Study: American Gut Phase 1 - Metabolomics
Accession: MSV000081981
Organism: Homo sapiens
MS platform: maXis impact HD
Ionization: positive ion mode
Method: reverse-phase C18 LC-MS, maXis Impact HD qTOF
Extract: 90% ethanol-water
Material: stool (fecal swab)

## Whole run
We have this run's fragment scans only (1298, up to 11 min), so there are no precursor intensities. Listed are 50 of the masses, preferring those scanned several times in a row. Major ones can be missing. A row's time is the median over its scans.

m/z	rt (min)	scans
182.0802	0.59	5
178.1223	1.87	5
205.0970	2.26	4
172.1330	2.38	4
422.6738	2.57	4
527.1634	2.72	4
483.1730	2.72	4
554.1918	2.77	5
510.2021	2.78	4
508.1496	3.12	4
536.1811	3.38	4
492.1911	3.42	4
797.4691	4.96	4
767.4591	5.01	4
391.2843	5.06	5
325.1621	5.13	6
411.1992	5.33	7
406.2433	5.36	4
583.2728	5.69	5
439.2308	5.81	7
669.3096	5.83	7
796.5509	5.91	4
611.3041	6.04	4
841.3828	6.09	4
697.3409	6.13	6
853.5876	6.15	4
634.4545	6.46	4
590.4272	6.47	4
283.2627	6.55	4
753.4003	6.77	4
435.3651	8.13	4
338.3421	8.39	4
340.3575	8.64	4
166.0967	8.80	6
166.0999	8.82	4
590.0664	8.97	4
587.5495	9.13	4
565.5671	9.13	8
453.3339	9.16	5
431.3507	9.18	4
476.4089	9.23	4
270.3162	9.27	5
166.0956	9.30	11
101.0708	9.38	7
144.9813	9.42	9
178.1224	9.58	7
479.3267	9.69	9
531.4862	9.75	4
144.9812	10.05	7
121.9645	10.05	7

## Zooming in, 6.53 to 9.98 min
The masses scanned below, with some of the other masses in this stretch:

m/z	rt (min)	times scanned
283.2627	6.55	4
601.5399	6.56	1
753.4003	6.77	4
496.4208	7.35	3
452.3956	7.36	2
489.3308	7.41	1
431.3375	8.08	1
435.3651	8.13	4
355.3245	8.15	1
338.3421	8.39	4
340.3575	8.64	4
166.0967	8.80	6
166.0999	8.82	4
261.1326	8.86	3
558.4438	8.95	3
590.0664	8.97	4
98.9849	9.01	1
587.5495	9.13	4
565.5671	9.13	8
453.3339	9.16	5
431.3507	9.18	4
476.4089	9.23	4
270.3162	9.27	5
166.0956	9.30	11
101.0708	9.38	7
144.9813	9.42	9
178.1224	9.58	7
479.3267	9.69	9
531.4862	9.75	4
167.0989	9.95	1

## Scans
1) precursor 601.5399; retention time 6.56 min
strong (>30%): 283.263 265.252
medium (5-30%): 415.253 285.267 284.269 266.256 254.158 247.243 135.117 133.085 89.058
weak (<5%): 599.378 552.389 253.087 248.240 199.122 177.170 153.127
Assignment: The ion is C36H73O6+. (p = 0.92).
Assigned peaks:
  135.117 C10H15+
  247.243 C18H31+
  265.252 C18H33O+
  283.263 C18H35O2+

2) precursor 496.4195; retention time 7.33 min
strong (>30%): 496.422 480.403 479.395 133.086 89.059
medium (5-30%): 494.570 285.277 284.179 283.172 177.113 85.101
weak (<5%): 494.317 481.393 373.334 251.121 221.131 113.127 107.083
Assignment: Best ion formula, uncertain: C26H58NO7+. A better scan would help confirm this. (p = 0.72).
Candidates for C26H54O7 [M+NH4]+, with the chance of each:
  3,6,9,12,15,18-Hexaoxadotriacontan-1-ol, CCCCCCCCCCCCCCOCCOCCOCCOCCOCCOCCO: 0.25
  none of these: 0.75
Assigned peaks:
  85.101 C6H13+
  479.395 C26H55O7+ (loss of NH3)
  496.422 C26H58NO7+ (precursor)

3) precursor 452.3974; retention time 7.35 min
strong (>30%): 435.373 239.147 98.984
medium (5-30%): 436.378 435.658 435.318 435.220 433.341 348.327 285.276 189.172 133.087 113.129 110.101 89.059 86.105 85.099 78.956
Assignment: Best ion formula, uncertain: C24H54NO6+. A better scan would help confirm this.

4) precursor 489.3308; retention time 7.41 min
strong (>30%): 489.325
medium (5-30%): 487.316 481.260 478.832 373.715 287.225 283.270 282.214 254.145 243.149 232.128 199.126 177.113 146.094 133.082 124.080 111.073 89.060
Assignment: Fragments with one fitting formula: 89.060 C4H9O2+.

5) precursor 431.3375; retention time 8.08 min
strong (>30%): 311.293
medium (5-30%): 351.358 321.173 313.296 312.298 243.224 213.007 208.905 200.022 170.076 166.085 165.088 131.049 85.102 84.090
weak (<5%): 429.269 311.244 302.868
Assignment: The ion is C24H47O6+. (p = 0.92).
Assigned peaks:
  131.049 C9H7O+
  311.293 C20H39O2+

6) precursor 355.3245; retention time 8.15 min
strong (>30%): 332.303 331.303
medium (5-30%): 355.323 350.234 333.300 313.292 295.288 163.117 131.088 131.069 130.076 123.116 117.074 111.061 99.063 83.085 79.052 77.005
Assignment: Fragments with one fitting formula: 83.085 C6H11+.

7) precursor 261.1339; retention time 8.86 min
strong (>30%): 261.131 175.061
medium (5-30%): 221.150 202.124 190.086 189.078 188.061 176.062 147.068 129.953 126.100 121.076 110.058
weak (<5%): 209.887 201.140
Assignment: Ranked ion formulas (unconfirmed): C13H17N4O2+, score 0.11.

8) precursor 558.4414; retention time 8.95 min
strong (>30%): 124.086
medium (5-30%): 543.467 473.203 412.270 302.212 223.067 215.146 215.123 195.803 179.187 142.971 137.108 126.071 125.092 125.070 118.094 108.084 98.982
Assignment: Fragments with one fitting formula: 124.086 C6H10N3+.

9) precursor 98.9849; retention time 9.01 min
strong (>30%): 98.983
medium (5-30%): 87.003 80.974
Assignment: Best ion formula, uncertain: CH4ClO3+. A better scan would help confirm this.

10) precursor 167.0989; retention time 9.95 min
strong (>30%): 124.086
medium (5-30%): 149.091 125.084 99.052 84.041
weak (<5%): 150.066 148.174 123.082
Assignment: No confident match or formula.

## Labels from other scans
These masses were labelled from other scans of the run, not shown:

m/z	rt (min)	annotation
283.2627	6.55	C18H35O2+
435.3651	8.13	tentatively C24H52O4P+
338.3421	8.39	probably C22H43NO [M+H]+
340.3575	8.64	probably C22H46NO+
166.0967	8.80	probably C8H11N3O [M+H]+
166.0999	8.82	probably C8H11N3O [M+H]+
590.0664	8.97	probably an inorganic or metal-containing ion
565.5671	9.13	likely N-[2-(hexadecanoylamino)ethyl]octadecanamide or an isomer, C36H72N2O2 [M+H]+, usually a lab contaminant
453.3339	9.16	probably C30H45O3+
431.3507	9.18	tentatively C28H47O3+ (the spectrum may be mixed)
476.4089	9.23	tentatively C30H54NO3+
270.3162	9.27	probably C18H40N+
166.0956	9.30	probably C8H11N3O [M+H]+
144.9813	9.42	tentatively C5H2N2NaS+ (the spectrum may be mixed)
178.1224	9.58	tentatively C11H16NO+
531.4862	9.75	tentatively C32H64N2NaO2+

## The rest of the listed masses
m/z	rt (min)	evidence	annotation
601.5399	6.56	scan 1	C36H73O6+
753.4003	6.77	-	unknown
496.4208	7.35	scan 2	tentatively C26H58NO7+
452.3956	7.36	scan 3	tentatively C24H54NO6+
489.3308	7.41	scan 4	unknown
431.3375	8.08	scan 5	C24H47O6+
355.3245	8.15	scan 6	unknown
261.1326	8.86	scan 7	unknown
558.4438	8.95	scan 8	unknown
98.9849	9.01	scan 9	tentatively CH4ClO3+
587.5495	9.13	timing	probably [M+Na]+ of the molecule that gives 565.5671 (likely N-[2-(hexadecanoylamino)ethyl]octadecanamide or an isomer), usually a lab contaminant
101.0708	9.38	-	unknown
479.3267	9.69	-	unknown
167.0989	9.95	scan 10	unknown

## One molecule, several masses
- At 9.13 min, 2 masses probably come from one molecule, likely N-[2-(hexadecanoylamino)ethyl]octadecanamide or an isomer (C36H72N2O2), usually a lab contaminant: 565.5671 [M+H]+ and 587.5495 [M+Na]+.